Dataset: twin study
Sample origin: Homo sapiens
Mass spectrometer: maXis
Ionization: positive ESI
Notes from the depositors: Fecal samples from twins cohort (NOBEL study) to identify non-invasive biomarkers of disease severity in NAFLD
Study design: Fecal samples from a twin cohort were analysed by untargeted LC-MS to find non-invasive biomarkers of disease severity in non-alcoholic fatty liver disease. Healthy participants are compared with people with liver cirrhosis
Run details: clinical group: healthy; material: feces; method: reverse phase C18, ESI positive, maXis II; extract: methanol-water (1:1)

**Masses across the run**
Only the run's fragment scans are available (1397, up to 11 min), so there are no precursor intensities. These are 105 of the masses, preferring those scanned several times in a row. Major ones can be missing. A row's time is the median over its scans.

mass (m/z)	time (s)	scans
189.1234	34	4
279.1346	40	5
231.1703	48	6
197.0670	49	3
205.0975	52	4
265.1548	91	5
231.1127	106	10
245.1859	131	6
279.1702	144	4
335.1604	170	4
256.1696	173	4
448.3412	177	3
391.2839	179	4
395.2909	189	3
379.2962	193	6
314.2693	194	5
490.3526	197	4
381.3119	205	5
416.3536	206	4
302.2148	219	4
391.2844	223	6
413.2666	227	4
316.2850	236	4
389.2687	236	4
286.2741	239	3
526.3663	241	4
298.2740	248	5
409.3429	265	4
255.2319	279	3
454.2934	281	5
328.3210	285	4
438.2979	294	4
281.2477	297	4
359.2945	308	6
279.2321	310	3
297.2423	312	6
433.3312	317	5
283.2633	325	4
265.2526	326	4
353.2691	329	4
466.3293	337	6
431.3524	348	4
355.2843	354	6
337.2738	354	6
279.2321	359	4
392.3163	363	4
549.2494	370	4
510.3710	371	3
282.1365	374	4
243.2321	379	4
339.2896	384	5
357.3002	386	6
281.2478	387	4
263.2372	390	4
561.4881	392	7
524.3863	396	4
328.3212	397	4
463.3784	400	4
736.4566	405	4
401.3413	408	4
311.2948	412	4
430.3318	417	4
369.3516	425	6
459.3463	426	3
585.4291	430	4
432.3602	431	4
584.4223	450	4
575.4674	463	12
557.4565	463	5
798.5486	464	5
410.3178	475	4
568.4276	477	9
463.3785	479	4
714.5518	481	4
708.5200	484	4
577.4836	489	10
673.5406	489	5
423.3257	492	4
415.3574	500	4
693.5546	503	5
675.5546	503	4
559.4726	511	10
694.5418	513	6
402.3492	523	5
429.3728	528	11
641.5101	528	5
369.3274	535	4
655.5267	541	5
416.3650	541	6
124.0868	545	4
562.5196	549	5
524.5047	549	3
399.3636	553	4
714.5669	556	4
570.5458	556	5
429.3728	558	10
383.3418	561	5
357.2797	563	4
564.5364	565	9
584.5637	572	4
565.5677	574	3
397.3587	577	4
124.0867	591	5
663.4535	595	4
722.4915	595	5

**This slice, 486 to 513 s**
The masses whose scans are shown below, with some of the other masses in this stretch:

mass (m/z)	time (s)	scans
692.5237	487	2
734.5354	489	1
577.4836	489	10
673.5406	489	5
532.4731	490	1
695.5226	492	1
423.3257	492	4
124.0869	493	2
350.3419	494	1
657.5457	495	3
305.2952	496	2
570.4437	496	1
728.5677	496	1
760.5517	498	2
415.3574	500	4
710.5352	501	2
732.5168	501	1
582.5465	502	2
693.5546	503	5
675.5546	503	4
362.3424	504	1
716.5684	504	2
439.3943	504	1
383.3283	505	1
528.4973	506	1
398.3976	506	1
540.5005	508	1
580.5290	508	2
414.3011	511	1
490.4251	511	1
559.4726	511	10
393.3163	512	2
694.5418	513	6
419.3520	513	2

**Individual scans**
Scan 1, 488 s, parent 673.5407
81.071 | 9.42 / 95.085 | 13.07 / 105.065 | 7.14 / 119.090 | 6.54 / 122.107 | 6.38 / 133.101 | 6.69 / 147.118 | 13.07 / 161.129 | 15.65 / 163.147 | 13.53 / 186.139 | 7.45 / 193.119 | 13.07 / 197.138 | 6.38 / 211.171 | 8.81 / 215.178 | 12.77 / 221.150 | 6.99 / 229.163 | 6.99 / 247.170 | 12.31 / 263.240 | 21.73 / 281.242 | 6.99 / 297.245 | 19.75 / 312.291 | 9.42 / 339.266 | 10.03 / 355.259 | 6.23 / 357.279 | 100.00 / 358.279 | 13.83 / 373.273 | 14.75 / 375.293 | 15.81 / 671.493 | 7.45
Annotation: Composition C42H73O6+; not identified further.
Peak assignments:
- 95.085 = C7H11+
- 133.101 = C10H13+
- 147.118 = C11H15+
- 163.147 = C12H19+
- 247.170 = C16H23O2+
- 357.279 = C24H37O2+
- 373.273 = C24H37O3+

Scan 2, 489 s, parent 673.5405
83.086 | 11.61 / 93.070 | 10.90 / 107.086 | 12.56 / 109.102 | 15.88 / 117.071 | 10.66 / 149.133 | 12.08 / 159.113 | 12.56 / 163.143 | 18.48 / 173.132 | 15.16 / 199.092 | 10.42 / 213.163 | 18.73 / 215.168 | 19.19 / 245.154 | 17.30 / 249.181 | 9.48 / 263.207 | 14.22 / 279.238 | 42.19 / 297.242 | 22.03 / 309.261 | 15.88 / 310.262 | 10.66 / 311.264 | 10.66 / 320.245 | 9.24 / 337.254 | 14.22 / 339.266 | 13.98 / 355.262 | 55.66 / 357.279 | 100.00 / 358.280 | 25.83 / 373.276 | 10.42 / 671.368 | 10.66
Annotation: [M+H]+ of C42H72O6; probably CCCCCCCCC=CCCCCCCCC(=O)OC1CCC2(C)C(C1)CC(O)C1C2CC(O)C2(C)C(C(C)CCC(=O)O)CCC12 or a near isomer.

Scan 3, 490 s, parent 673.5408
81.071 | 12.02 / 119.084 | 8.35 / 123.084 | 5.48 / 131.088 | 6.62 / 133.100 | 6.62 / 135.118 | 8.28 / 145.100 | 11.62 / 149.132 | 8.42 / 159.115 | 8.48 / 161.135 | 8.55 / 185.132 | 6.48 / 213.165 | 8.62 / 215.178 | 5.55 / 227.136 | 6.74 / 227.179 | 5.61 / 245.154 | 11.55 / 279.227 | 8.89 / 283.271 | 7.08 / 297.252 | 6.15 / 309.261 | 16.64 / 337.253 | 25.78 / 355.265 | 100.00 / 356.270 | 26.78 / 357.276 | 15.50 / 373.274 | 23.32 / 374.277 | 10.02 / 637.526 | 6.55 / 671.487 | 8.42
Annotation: Likely formula C42H72O6 ([M+H]+, ion C42H73O6+). Likely class: Steroids and steroid derivatives. This scan alone may not settle the call.
Peak assignments:
- 81.071 = C6H9+
- 135.118 = C10H15+
- 145.100 = C11H13+
- 149.132 = C11H17+
- 185.132 = C14H17+
- 227.179 = C17H23+
- 245.154 = C16H21O2+
- 337.253 = C24H33O+
- 355.265 = C24H35O2+
- 373.274 = C24H37O3+
Possible structures for C42H72O6 [M+H]+ (probability):
- CCCCCCC(O)CCCCCCCCCCC(=O)OC1CCC2(C)C(CCC3C2CC(=O)C2(C)C(C(C)CCC(=O)O)CCC32)C1 (in silico): 5%
- CCCCCCCCC=CCCCCCCCC(=O)OC1CCC2(C)C(C1)CC(O)C1C2CC(O)C2(C)C(C(C)CCC(=O)O)CCC12: 3%
- CCCCCCC(O)CCCCCCCCCCC(=O)OC1CCC2(C)C(C1)C(=O)CC1C2CCC2(C)C(C(C)CCC(=O)O)CCC12 (in silico): 3%
- none of these: 89%

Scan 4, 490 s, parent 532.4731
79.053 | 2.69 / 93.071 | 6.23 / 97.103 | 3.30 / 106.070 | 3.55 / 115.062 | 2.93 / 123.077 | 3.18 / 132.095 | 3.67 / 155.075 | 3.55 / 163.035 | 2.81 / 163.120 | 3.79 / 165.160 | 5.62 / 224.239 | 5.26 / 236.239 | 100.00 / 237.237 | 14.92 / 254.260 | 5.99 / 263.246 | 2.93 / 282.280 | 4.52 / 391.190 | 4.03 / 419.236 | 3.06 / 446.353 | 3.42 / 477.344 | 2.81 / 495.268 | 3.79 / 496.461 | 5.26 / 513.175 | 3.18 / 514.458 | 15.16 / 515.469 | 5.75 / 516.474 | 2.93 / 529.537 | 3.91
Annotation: Tentative composition C34H62NO3+.

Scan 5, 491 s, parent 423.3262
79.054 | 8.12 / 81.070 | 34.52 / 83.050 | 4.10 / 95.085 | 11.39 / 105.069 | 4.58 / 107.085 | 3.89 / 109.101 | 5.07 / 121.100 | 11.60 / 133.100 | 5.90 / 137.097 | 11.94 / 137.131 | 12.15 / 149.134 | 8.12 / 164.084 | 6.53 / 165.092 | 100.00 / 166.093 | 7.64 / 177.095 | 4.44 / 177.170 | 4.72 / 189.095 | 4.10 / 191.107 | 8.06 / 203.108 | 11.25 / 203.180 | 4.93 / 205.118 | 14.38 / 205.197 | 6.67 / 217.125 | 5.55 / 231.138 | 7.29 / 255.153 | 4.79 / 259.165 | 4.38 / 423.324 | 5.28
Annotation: Composition C29H43O2+; not identified further. This scan alone may not settle the call.

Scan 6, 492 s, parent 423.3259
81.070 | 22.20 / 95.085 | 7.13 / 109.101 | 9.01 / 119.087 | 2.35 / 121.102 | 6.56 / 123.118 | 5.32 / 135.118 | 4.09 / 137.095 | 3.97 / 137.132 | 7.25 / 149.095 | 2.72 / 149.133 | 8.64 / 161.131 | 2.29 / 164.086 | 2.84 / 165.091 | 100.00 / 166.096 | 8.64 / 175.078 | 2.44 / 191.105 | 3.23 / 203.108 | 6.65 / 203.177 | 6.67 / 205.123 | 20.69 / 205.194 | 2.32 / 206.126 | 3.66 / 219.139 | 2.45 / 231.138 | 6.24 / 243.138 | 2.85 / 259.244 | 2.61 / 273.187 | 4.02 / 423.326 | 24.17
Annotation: Composition C29H43O2+; not identified further. Likely class: Prenol lipids.
Peak assignments:
- 81.070 = C6H9+
- 95.085 = C7H11+
- 109.101 = C8H13+
- 121.102 = C9H13+
- 123.118 = C9H15+
- 137.132 = C10H17+
- 149.133 = C11H17+
- 165.091 = C10H13O2+
- 205.123 = C13H17O2+
- 231.138 = C15H19O2+ (loss of C14H24)
- 423.326 = C29H43O2+ precursor

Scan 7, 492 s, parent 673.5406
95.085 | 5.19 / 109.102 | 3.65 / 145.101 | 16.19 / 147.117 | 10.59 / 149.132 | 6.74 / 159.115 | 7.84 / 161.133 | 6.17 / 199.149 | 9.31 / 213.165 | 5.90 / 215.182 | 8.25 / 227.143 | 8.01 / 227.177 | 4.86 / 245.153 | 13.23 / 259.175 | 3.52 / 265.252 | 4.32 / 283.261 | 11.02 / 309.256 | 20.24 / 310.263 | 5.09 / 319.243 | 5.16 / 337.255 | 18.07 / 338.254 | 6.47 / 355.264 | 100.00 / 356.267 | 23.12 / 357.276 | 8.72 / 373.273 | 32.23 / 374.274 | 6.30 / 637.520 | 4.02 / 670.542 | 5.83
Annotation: Likely formula C42H72O6 ([M+H]+, ion C42H73O6+). Likely class: Steroids and steroid derivatives. This scan alone may not settle the call.
Peak assignments:
- 95.085 = C7H11+
- 145.101 = C11H13+
- 147.117 = C11H15+
- 149.132 = C11H17+
- 161.133 = C12H17+
- 227.143 = C16H19O+
- 245.153 = C16H21O2+
- 265.252 = C18H33O+
- 319.243 = C24H31+
- 355.264 = C24H35O2+
- 373.273 = C24H37O3+
- 637.520 = C42H69O4+ (loss of 2 H2O)
Possible structures for C42H72O6 [M+H]+ (probability):
- CCCCCCC(O)CCCCCCCCCCC(=O)OC1CCC2(C)C(CCC3C2CC(=O)C2(C)C(C(C)CCC(=O)O)CCC32)C1 (in silico): 5%
- CCCCCCCCC=CCCCCCCCC(=O)OC1CCC2(C)C(C1)CC(O)C1C2CC(O)C2(C)C(C(C)CCC(=O)O)CCC12: 3%
- CCCCCCC(O)CCCCCCCCCCC(=O)OC1CCC2(C)C(C1)C(=O)CC1C2CCC2(C)C(C(C)CCC(=O)O)CCC12 (in silico): 3%
- none of these: 89%

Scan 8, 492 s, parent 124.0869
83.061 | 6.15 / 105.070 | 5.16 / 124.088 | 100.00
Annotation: Composition C6H10N3+; not identified further. This scan alone may not settle the call.
Peak assignments:
- 83.061 = C4H7N2+ (loss of C2H3N)
- 124.088 = C6H10N3+ precursor

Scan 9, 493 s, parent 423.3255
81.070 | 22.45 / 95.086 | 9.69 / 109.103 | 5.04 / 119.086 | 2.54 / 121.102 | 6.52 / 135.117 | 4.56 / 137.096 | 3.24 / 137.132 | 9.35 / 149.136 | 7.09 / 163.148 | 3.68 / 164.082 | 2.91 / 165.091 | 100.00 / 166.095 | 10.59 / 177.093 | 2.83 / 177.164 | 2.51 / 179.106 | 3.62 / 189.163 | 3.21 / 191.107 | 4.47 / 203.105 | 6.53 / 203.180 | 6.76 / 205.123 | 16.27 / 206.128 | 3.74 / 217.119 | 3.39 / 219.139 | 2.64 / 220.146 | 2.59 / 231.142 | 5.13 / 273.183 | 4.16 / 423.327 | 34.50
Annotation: Composition C29H43O2+; not identified further. Likely class: Prenol lipids.
Peak assignments:
- 81.070 = C6H9+
- 95.086 = C7H11+
- 121.102 = C9H13+
- 135.117 = C10H15+
- 137.132 = C10H17+
- 165.091 = C10H13O2+
- 191.107 = C12H15O2+
- 203.180 = C15H23+
- 205.123 = C13H17O2+
- 423.327 = C29H43O2+ precursor

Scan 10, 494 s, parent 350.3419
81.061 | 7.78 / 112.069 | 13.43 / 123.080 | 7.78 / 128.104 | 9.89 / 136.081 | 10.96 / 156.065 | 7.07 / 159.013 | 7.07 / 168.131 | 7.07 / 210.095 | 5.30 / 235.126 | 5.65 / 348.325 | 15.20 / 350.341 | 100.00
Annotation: Tentative composition C23H44NO+. This scan alone may not settle the call.

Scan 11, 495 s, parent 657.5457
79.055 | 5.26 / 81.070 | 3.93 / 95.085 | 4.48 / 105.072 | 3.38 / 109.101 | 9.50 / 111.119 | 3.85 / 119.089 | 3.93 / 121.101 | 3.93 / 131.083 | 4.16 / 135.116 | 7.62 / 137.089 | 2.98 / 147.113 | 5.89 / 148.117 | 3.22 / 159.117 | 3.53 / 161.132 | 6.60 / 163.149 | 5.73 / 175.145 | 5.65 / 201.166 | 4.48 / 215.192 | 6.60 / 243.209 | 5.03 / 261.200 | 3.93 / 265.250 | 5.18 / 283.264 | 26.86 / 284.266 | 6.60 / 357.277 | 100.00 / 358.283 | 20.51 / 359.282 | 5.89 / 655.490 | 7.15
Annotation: Composition C42H73O5+; not identified further. This scan alone may not settle the call.

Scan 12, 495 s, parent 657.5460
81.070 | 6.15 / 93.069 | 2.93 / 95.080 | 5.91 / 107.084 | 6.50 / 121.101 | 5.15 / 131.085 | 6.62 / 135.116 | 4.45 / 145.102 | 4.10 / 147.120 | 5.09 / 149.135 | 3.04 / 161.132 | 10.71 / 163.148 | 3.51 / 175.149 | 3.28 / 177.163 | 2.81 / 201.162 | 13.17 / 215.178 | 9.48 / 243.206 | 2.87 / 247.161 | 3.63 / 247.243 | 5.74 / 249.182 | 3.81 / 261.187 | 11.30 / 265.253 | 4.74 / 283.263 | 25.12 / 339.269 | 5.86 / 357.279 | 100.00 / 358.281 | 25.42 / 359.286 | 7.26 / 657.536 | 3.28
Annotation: Likely formula C42H72O5 ([M+H]+, ion C42H73O5+). Likely class: Steroids and steroid derivatives.
Peak assignments:
- 81.070 = C6H9+
- 121.101 = C9H13+
- 131.085 = C10H11+
- 135.116 = C10H15+
- 161.132 = C12H17+
- 265.253 = C18H33O+
- 283.263 = C18H35O2+
- 339.269 = C24H35O+
- 357.279 = C24H37O2+

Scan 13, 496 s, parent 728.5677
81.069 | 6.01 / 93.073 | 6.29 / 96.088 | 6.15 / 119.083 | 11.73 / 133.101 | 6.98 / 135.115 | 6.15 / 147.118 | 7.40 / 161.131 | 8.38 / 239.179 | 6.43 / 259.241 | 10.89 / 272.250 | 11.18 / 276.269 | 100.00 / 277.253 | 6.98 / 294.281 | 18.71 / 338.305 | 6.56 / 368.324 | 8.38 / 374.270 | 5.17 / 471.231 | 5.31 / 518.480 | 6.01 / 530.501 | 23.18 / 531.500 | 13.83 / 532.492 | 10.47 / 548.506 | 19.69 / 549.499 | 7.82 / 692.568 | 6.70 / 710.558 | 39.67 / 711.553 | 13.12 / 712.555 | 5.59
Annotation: Likely formula C41H77NO9 ([M+H]+, ion C41H78NO9+). Likely class: Sphingolipids.
Peak assignments:
- 81.069 = C6H9+
- 133.101 = C10H13+
- 239.179 = C18H23+
- 272.250 = C20H32+•
- 276.269 = C19H34N+
- 277.253 = C19H33O+
- 338.305 = C21H40NO2+
- 374.270 = C23H36NO3+
- 518.480 = C30H64NO5+
- 531.500 = C32H67O5+ (loss of C9H11NO4)
- 532.492 = C31H66NO5+ (loss of C10H12O4)
- 710.558 = C41H76NO8+ (loss of H2O)

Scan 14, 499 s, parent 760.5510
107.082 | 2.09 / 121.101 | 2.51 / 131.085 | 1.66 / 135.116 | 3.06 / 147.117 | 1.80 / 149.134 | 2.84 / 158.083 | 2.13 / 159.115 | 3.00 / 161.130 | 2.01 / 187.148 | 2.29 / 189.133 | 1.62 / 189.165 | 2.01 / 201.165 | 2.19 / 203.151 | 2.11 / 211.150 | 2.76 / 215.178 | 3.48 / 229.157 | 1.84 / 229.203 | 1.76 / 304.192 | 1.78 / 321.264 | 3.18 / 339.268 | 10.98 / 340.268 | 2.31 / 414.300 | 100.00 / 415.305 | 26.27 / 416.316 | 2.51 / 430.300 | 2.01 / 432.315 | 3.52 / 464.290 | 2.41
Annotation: Tentatively CCC=CCC=CCC=CCC=CCC=CCC=CCCC(=O)OC1CCC2(C)C(CCC3C2CC(O)C2(C)C(C(C)CCC(=O)NCC(=O)O)CCC32)C1 or a related isomer (C48H73NO6, [M+H]+). Likely class: Steroids and steroid derivatives.
Peak assignments:
- 339.268 = C24H35O+
- 414.300 = C26H40NO3+

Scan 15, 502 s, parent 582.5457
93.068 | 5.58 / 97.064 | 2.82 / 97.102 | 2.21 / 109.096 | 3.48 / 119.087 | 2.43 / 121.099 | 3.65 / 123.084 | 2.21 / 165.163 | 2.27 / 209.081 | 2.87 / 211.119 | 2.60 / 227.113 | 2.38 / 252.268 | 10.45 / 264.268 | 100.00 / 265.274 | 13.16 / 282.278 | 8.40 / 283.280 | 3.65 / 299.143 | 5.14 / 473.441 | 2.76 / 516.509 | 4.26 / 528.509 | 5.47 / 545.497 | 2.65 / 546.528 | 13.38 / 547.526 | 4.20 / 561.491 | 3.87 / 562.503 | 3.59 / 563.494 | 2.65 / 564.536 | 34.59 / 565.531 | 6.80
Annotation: Likely formula C36H71NO4 ([M+H]+, ion C36H72NO4+). Likely class: Sphingolipids.
Peak assignments:
- 252.268 = C17H34N+
- 264.268 = C18H34N+
- 282.278 = C18H36NO+
- 564.536 = C36H70NO3+ (loss of H2O)

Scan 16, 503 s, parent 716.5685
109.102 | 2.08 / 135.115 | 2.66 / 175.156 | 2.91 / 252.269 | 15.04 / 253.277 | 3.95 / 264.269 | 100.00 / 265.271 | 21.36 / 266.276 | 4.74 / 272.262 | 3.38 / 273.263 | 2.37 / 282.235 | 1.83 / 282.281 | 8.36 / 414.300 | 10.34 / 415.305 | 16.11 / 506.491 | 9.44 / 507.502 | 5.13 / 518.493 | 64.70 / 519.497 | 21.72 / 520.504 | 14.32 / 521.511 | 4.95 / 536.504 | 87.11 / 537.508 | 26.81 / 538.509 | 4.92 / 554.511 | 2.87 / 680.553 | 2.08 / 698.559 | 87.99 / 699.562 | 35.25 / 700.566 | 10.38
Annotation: Likely formula C40H77NO9 ([M+H]+, ion C40H78NO9+). Likely class: Sphingolipids.
Peak assignments:
- 252.269 = C17H34N+
- 264.269 = C18H34N+
- 415.305 = C23H43O6+
- 518.493 = C34H64NO2+ (loss of C6H14O7)
- 536.504 = C34H66NO3+ (loss of C6H12O6)
- 698.559 = C40H76NO8+ (loss of H2O)

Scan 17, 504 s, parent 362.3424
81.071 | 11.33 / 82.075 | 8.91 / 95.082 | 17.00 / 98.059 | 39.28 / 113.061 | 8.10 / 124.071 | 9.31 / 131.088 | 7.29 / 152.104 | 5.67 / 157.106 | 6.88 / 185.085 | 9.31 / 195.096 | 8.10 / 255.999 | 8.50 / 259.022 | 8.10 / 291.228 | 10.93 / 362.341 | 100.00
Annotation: Tentative composition C24H44NO+.

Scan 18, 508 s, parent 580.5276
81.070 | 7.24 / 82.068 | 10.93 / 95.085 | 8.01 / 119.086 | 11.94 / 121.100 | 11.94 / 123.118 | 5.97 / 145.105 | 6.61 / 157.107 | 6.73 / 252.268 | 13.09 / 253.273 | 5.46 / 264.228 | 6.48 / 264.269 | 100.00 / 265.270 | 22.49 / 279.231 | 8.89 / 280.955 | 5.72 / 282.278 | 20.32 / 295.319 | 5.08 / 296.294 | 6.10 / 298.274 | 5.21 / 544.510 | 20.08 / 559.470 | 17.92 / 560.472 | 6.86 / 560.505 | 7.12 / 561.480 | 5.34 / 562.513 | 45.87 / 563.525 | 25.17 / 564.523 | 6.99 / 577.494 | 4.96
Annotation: Likely formula C36H69NO4 ([M+H]+, ion C36H70NO4+). Likely class: Sphingolipids.
Peak assignments:
- 81.070 = C6H9+
- 95.085 = C7H11+
- 119.086 = C9H11+
- 121.100 = C9H13+
- 252.268 = C17H34N+
- 264.269 = C18H34N+
- 279.231 = C18H31O2+
- 282.278 = C18H36NO+
- 296.294 = C19H38NO+
- 298.274 = C18H36NO2+
- 544.510 = C36H66NO2+ (loss of 2 H2O)

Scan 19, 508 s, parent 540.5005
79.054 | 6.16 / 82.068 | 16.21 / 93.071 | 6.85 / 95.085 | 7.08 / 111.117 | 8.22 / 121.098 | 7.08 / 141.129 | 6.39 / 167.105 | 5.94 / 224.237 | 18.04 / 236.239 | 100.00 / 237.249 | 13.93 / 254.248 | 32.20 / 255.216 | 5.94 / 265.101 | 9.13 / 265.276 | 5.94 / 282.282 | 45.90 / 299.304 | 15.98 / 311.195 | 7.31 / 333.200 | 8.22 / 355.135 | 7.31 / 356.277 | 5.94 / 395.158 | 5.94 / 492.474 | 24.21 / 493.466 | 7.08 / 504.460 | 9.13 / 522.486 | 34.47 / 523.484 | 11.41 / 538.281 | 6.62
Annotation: Tentative composition C33H66NO4+.

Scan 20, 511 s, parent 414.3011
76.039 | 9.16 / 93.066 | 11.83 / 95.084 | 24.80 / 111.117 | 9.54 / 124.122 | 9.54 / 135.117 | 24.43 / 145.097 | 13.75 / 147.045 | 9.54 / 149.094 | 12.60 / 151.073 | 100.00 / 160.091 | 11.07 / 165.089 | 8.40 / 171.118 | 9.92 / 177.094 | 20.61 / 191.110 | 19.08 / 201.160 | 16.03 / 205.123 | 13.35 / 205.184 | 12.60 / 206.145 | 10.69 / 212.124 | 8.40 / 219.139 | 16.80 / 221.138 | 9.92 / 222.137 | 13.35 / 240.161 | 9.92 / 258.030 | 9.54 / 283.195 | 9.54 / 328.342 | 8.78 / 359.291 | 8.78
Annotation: Low-mass fragments fit 145.097 C6H13N2O2+, 135.117 C10H15+, 111.117 C8H15+, 76.039 C2H6NO2+. Formula: undetermined. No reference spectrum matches.

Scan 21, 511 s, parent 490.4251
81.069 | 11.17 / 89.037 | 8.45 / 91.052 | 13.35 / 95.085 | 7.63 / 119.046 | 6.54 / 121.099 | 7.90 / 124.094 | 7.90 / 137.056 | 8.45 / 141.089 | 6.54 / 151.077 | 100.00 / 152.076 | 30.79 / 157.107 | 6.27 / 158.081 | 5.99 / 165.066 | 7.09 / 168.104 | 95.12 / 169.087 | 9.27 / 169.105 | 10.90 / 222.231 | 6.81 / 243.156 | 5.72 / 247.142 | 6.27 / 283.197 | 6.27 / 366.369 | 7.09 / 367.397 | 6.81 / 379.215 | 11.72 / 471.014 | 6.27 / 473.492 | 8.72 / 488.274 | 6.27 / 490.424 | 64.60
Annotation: Composition C31H56NO3+; not identified further.

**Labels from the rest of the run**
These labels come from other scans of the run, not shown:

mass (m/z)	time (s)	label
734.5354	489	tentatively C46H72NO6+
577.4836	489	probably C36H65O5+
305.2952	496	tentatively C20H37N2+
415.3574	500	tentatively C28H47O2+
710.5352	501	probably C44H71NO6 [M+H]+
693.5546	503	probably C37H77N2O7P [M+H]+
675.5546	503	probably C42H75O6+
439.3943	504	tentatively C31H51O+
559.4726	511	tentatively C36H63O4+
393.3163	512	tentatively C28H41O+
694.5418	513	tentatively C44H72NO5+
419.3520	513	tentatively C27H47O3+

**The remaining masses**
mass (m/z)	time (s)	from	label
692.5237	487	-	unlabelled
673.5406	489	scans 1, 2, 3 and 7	likely CCCCCCCCC=CCCCCCCCC(=O)OC1CCC2(C)C(C1)CC(O)C1C2CC(O)C2(C)C(C(C)CCC(=O)O)CCC12 or an isomer, C42H72O6 [M+H]+
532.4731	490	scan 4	tentatively C34H62NO3+
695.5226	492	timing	probably [M+Na]+ of the molecule that gives 673.5406 (C42H72O6)
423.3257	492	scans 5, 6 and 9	probably C29H43O2+
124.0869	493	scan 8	probably C6H10N3+
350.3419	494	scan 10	tentatively C23H44NO+
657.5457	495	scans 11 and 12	probably C42H72O5 [M+H]+
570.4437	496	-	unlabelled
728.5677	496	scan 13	probably C41H77NO9 [M+H]+
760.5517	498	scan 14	tentatively CCC=CCC=CCC=CCC=CCC=CCC=CCCC(=O)OC1CCC2(C)C(CCC3C2CC(O)C2(C)C(C(C)CCC(=O)NCC(=O)O)CCC32)C1 or an isomer, C48H73NO6 [M+H]+
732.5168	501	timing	probably [M+Na]+ of the molecule that gives 710.5352 (C44H71NO6)
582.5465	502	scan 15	probably C36H71NO4 [M+H]+
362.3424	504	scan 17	tentatively C24H44NO+
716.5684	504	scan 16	probably C40H77NO9 [M+H]+
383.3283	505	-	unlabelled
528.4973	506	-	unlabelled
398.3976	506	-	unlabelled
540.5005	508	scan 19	tentatively C33H66NO4+
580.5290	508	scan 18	probably C36H69NO4 [M+H]+
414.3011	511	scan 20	unlabelled
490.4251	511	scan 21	probably C31H56NO3+

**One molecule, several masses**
- At 489 s, 2 masses probably come from one molecule, likely CCCCCCCCC=CCCCCCCCC(=O)OC1CCC2(C)C(C1)CC(O)C1C2CC(O)C2(C)C(C(C)CCC(=O)O)CCC12 or an isomer (C42H72O6): 673.5406 [M+H]+ and 695.5226 [M+Na]+.
- At 501 s, 2 masses probably come from one molecule, C44H71NO6: 710.5352 [M+H]+ and 732.5168 [M+Na]+.